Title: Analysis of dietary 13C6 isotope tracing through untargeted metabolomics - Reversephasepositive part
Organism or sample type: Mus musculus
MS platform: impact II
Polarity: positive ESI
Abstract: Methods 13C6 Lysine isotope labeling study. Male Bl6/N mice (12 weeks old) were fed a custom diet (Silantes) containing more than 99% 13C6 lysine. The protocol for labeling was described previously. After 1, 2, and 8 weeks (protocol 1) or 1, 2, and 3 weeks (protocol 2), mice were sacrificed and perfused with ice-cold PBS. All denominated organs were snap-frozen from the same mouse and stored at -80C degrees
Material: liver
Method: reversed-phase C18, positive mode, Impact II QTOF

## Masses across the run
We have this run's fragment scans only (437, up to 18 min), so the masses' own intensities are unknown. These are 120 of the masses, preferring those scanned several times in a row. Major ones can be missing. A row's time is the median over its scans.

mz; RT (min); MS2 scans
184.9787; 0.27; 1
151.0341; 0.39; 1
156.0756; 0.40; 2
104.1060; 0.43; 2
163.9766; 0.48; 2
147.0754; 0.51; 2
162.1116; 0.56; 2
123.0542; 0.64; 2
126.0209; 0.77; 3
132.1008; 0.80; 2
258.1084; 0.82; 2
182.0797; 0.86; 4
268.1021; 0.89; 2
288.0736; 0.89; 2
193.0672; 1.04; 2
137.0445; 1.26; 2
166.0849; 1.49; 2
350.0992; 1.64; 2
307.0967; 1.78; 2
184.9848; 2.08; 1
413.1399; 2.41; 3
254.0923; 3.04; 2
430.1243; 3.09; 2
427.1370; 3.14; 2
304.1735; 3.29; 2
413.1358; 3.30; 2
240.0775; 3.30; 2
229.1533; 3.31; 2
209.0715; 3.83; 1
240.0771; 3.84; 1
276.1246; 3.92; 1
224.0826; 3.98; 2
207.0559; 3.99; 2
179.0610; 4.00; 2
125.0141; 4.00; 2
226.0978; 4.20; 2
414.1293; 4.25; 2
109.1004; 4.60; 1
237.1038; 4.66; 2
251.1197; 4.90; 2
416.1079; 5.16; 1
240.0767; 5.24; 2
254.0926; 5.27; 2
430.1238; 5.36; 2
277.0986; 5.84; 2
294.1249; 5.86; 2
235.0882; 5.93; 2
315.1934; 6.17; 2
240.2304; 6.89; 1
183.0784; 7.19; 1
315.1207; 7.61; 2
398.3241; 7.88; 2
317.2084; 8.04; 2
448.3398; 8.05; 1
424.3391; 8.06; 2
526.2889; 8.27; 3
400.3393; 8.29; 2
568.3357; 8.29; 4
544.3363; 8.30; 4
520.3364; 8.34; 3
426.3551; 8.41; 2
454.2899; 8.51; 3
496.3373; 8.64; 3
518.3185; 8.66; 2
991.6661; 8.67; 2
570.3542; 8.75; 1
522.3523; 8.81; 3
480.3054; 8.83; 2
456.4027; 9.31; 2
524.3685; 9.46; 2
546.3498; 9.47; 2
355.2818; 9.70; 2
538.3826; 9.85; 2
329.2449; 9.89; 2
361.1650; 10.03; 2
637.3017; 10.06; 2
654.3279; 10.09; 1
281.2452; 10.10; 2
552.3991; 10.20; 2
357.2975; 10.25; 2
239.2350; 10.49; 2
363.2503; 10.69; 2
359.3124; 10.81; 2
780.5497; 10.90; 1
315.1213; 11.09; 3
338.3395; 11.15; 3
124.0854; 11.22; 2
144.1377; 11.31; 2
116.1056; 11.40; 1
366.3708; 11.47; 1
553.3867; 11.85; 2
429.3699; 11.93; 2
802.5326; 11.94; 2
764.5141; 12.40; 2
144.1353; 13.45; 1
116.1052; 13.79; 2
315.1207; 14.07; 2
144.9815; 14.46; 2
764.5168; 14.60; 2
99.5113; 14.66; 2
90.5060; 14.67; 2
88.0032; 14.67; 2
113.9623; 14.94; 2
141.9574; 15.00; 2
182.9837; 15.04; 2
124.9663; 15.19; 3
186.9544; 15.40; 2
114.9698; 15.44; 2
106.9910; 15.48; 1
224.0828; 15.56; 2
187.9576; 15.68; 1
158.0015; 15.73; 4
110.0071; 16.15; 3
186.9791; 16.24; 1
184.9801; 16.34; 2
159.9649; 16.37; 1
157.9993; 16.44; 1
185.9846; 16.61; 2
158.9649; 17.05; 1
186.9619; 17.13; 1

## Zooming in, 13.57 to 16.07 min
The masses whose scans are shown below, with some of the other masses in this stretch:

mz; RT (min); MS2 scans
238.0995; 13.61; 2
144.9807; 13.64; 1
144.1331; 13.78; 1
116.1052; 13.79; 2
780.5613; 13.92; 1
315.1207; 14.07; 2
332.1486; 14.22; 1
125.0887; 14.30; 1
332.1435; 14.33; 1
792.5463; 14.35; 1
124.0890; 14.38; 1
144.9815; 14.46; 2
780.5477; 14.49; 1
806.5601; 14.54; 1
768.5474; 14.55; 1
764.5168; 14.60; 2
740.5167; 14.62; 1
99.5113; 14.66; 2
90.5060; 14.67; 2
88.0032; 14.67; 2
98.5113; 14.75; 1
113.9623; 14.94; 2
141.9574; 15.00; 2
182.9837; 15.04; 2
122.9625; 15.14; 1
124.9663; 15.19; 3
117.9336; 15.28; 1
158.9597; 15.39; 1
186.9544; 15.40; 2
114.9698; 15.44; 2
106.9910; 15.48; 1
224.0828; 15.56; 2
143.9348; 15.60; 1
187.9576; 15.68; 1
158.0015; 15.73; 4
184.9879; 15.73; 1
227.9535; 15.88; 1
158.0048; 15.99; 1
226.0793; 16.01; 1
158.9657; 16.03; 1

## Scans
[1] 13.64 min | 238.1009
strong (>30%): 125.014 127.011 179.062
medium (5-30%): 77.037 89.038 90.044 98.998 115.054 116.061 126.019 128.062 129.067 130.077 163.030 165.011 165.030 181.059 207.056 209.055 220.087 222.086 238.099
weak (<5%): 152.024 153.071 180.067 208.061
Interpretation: By mass alone: 115.054 C9H7+, 89.038 C7H5+.

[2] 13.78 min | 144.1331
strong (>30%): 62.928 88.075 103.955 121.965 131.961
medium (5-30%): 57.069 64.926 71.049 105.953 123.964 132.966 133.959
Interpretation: No annotation.

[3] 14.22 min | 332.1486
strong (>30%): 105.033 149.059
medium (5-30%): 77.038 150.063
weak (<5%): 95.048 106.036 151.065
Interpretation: [M+NH4]+ of C18H18O5; probably Diethylene glycol dibenzoate, O=C(OCCOCCOC(=O)c1ccccc1)c1ccccc1 or a near isomer. Class: Benzene and substituted derivatives.
Structure candidates for C18H18O5 [M+NH4]+, most likely first: Diethylene glycol dibenzoate, O=C(OCCOCCOC(=O)c1ccccc1)c1ccccc1, p=48%; not listed, p=52%
Peak assignments: m/z 149.059 C9H9O2+ loss of C9H13NO3; m/z 105.033 C7H5O+; m/z 77.038 C6H5+

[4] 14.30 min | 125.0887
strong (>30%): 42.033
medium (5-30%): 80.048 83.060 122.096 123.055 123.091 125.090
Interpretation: Not annotated.

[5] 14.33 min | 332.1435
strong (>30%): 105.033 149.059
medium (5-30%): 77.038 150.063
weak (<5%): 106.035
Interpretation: By mass alone: 77.038 C6H5+. Candidate ion formulas, none certain: C13H22N3O7+, score 0.33.

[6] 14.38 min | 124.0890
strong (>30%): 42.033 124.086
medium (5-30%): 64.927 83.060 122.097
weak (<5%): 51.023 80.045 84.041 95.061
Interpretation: By mass alone: 95.061 C5H7N2+, 51.023 C4H3+.

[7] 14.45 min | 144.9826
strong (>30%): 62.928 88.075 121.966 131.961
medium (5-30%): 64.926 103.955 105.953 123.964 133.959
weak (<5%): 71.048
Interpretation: Reads as inorganic or metal-containing ion.

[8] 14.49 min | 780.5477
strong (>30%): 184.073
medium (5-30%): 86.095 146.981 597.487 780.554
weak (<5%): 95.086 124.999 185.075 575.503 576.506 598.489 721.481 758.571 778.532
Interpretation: C44H79NO8P+; most likely C44H78NO8P as [M+H]+. No structure assigned. Class: Glycerophospholipids.
Peak assignments: m/z 780.554 C44H79NO8P+ precursor; m/z 597.487 C39H65O4+ loss of C5H14NO4P; m/z 184.073 C5H15NO4P+; m/z 86.095 C5H12N+

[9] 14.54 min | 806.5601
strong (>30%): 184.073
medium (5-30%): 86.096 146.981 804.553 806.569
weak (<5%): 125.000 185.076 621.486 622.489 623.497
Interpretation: C46H81NO8P+; most likely C46H80NO8P as [M+H]+. No structure assigned. Class: Glycerophospholipids.
Peak assignments: m/z 806.569 C46H81NO8P+ precursor; m/z 184.073 C5H15NO4P+; m/z 86.096 C5H12N+

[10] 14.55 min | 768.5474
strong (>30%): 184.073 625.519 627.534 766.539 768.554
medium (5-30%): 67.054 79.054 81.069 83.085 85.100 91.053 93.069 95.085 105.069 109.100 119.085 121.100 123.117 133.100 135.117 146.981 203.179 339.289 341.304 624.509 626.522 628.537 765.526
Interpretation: Ion formula C43H79NO8P+; adduct and structure open. Class: Glycerophospholipids.
Peak assignments: m/z 768.554 C43H79NO8P+ precursor; m/z 627.534 C41H71O4+ loss of C2H8NO4P; m/z 626.522 C37H73NO4P+ loss of C6H6O4; m/z 625.519 C41H69O4+; m/z 624.509 C37H71NO4P+ loss of C6H8O4; m/z 341.304 C21H41O3+; m/z 339.289 C21H39O3+; m/z 203.179 C15H23+; m/z 184.073 C5H15NO4P+; m/z 133.100 C10H13+; m/z 123.117 C9H15+; m/z 121.100 C9H13+; m/z 119.085 C9H11+; m/z 109.100 C8H13+; m/z 105.069 C8H9+; m/z 95.085 C7H11+; m/z 93.069 C7H9+; m/z 91.053 C7H7+; m/z 85.100 C6H13+; m/z 83.085 C6H11+; m/z 81.069 C6H9+; m/z 79.054 C6H7+; m/z 67.054 C5H7+

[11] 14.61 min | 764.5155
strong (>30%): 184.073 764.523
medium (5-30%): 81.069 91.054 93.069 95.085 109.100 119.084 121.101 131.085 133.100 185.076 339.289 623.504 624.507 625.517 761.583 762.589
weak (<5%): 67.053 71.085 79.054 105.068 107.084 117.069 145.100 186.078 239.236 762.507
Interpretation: Tentative composition C43H75NO8P+. Class: Glycerophospholipids.
Peak assignments: m/z 764.523 C43H75NO8P+ precursor; m/z 625.517 C41H69O4+ loss of C2H6NO4P; m/z 624.507 C37H71NO4P+ loss of C6H4O4; m/z 623.504 C37H70NO4P+•; m/z 339.289 C21H39O3+; m/z 184.073 C5H15NO4P+; m/z 145.100 C11H13+; m/z 133.100 C10H13+; m/z 131.085 C10H11+; m/z 121.101 C9H13+; m/z 119.084 C9H11+; m/z 117.069 C9H9+; m/z 109.100 C8H13+; m/z 107.084 C8H11+; m/z 105.068 C8H9+; m/z 95.085 C7H11+; m/z 93.069 C7H9+; m/z 91.054 C7H7+; m/z 81.069 C6H9+; m/z 67.053 C5H7+

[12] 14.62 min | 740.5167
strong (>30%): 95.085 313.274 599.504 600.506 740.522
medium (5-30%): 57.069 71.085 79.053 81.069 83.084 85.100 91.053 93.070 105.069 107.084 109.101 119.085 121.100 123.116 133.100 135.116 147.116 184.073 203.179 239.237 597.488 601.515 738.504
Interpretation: Ion formula C41H75NO8P+; adduct and structure open. Class: Glycerophospholipids.
Peak assignments: m/z 740.522 C41H75NO8P+ precursor; m/z 601.515 C39H69O4+ loss of C2H6NO4P; m/z 597.488 C39H65O4+; m/z 313.274 C19H37O3+; m/z 239.237 C16H31O+; m/z 203.179 C15H23+; m/z 184.073 C5H15NO4P+; m/z 147.116 C11H15+; m/z 135.116 C10H15+; m/z 133.100 C10H13+; m/z 123.116 C9H15+; m/z 121.100 C9H13+; m/z 119.085 C9H11+; m/z 109.101 C8H13+; m/z 107.084 C8H11+; m/z 105.069 C8H9+; m/z 95.085 C7H11+; m/z 93.070 C7H9+; m/z 91.053 C7H7+; m/z 85.100 C6H13+; m/z 83.084 C6H11+; m/z 81.069 C6H9+; m/z 79.053 C6H7+; m/z 71.085 C5H11+; m/z 57.069 C4H9+

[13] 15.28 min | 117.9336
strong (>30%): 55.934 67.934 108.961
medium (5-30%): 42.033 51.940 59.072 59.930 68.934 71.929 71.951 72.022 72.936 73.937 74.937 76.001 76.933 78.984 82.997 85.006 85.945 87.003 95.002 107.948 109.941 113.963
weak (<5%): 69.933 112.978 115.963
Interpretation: Reads as inorganic or metal-containing ion.

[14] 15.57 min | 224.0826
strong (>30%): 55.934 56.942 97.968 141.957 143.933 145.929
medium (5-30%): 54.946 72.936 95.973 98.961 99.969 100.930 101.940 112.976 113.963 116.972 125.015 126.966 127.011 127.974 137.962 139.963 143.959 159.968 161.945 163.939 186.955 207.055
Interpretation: Probably not a sample metabolite as such: iron adduct ion, FeC9H18N3+.

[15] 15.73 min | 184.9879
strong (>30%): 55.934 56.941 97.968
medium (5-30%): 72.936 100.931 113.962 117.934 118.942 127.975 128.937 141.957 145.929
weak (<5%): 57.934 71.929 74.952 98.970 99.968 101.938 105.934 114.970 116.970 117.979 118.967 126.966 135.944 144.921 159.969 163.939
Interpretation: Reads as inorganic or metal-containing ion.

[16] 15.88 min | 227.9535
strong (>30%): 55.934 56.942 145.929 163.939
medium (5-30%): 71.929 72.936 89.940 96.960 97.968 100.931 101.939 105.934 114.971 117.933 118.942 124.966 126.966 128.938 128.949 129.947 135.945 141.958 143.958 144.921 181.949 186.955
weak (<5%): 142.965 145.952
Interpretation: Reads as inorganic or metal-containing ion.

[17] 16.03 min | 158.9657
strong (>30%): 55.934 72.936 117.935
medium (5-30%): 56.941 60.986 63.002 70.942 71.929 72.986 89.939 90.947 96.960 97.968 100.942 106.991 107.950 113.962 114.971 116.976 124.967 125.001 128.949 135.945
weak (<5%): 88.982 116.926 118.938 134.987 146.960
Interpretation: Reads as salt cluster ion.

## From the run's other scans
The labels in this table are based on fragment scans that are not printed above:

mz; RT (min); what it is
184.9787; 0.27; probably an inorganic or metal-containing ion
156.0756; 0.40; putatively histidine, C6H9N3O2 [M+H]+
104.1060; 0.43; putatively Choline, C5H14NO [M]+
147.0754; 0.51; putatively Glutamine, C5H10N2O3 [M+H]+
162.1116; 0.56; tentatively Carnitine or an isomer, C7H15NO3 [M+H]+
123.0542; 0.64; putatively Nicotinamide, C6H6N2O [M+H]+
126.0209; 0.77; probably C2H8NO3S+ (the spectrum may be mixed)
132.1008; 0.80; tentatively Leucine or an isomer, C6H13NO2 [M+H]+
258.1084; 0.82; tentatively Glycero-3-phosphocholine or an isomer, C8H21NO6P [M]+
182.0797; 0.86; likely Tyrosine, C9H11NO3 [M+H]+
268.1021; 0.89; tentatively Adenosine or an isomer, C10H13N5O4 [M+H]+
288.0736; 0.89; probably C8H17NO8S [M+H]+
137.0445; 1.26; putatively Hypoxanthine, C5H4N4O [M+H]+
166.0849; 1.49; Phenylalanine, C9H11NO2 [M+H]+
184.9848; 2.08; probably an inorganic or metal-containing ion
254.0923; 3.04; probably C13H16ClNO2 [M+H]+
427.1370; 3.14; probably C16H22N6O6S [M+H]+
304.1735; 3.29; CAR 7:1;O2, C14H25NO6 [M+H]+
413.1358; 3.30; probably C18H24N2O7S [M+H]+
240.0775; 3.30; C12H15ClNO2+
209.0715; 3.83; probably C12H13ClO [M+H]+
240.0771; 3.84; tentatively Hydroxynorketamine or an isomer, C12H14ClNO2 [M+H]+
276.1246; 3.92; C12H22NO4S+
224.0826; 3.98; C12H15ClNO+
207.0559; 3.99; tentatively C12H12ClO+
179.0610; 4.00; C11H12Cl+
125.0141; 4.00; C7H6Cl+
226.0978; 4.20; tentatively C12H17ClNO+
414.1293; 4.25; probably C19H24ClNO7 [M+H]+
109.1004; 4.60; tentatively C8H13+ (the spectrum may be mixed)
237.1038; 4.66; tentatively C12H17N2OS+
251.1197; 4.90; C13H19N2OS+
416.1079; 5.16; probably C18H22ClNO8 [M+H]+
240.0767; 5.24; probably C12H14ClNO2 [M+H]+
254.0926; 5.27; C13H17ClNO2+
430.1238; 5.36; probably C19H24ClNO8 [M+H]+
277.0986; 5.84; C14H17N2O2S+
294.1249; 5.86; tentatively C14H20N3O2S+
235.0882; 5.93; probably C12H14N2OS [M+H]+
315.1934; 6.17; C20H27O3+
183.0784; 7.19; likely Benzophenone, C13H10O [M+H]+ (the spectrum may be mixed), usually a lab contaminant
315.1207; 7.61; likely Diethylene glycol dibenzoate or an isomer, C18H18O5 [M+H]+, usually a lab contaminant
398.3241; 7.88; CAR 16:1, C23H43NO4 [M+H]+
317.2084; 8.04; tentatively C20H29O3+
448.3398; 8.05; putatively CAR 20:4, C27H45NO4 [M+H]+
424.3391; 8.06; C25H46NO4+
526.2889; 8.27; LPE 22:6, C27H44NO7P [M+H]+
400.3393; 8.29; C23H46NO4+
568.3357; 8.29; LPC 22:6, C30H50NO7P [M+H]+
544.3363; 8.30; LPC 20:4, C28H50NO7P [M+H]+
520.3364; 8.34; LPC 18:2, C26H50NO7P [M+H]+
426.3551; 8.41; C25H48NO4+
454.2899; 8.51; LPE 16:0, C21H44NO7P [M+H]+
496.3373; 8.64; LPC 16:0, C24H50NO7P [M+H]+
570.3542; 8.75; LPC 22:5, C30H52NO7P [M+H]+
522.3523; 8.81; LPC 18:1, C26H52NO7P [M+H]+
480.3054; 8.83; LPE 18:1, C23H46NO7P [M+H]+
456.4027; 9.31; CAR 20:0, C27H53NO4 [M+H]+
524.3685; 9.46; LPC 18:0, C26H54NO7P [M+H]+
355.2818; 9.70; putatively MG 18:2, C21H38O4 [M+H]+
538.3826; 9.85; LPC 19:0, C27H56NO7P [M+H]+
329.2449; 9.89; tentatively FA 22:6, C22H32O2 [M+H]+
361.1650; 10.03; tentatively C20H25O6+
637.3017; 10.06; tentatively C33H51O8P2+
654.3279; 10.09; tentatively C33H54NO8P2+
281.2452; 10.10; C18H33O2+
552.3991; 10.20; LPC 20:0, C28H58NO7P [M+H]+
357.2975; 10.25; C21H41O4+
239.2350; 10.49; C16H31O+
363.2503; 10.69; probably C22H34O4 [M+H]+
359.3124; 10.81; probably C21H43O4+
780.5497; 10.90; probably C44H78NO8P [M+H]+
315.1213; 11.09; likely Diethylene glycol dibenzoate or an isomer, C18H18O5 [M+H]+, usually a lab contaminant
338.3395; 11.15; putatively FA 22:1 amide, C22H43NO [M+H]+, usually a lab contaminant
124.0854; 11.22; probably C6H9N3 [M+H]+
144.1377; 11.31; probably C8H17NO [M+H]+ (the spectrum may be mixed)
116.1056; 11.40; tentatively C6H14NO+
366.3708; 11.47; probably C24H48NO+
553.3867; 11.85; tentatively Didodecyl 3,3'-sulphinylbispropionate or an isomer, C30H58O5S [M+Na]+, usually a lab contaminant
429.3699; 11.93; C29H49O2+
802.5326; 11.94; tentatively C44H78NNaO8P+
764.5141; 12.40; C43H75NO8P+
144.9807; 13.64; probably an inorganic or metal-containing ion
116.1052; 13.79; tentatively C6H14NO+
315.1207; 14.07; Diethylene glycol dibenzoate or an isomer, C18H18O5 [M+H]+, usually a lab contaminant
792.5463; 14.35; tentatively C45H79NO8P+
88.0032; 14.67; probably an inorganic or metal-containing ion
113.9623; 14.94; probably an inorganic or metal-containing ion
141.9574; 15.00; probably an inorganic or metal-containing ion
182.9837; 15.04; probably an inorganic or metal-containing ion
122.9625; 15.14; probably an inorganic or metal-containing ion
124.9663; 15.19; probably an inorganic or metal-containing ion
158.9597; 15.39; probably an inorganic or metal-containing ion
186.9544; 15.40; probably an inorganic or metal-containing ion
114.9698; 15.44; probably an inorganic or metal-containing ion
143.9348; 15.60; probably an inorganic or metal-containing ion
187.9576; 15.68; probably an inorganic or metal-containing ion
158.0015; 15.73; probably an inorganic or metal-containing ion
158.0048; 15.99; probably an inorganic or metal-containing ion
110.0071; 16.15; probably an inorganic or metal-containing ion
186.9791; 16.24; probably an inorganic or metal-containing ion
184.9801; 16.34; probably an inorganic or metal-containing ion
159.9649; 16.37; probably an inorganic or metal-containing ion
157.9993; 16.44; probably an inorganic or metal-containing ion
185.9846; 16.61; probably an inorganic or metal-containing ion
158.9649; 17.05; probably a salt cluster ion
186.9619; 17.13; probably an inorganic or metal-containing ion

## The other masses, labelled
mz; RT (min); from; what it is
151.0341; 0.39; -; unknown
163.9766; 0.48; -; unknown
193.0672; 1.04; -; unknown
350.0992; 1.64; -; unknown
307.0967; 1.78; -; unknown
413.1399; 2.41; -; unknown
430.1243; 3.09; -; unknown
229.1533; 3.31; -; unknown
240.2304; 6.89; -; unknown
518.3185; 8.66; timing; probably [M+Na]+ of the molecule that gives 496.3373 (LPC 16:0)
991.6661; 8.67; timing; probably [2M+H]+ of the molecule that gives 496.3373 (LPC 16:0)
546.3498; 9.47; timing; probably [M+Na]+ of the molecule that gives 524.3685 (LPC 18:0)
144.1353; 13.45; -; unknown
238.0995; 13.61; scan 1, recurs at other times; unknown (perhaps background, or a peak's tail)
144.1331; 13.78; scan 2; unknown
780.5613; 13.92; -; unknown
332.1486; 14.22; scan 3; likely Diethylene glycol dibenzoate or an isomer, C18H18O5 [M+NH4]+, usually a lab contaminant
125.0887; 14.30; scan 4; unknown
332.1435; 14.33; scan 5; unknown
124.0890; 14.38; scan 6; unknown
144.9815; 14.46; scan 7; probably an inorganic or metal-containing ion
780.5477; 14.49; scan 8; probably C44H78NO8P [M+H]+
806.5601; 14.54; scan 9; probably C46H80NO8P [M+H]+
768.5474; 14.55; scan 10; C43H79NO8P+
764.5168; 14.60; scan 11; tentatively C43H75NO8P+
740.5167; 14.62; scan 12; C41H75NO8P+
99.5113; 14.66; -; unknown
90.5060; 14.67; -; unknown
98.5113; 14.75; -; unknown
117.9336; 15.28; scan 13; probably an inorganic or metal-containing ion
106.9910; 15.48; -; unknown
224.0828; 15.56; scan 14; probably an iron adduct ion
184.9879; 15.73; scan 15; probably an inorganic or metal-containing ion
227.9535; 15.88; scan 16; probably an inorganic or metal-containing ion
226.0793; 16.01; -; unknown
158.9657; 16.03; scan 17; probably a salt cluster ion

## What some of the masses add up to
- At 8.64 min, 3 masses probably come from one molecule, LPC 16:0 (C24H50NO7P): 496.3373 [M+H]+, 518.3185 [M+Na]+ and 991.6661 [2M+H]+.
- At 9.46 min, 2 masses probably come from one molecule, LPC 18:0 (C26H54NO7P): 524.3685 [M+H]+ and 546.3498 [M+Na]+.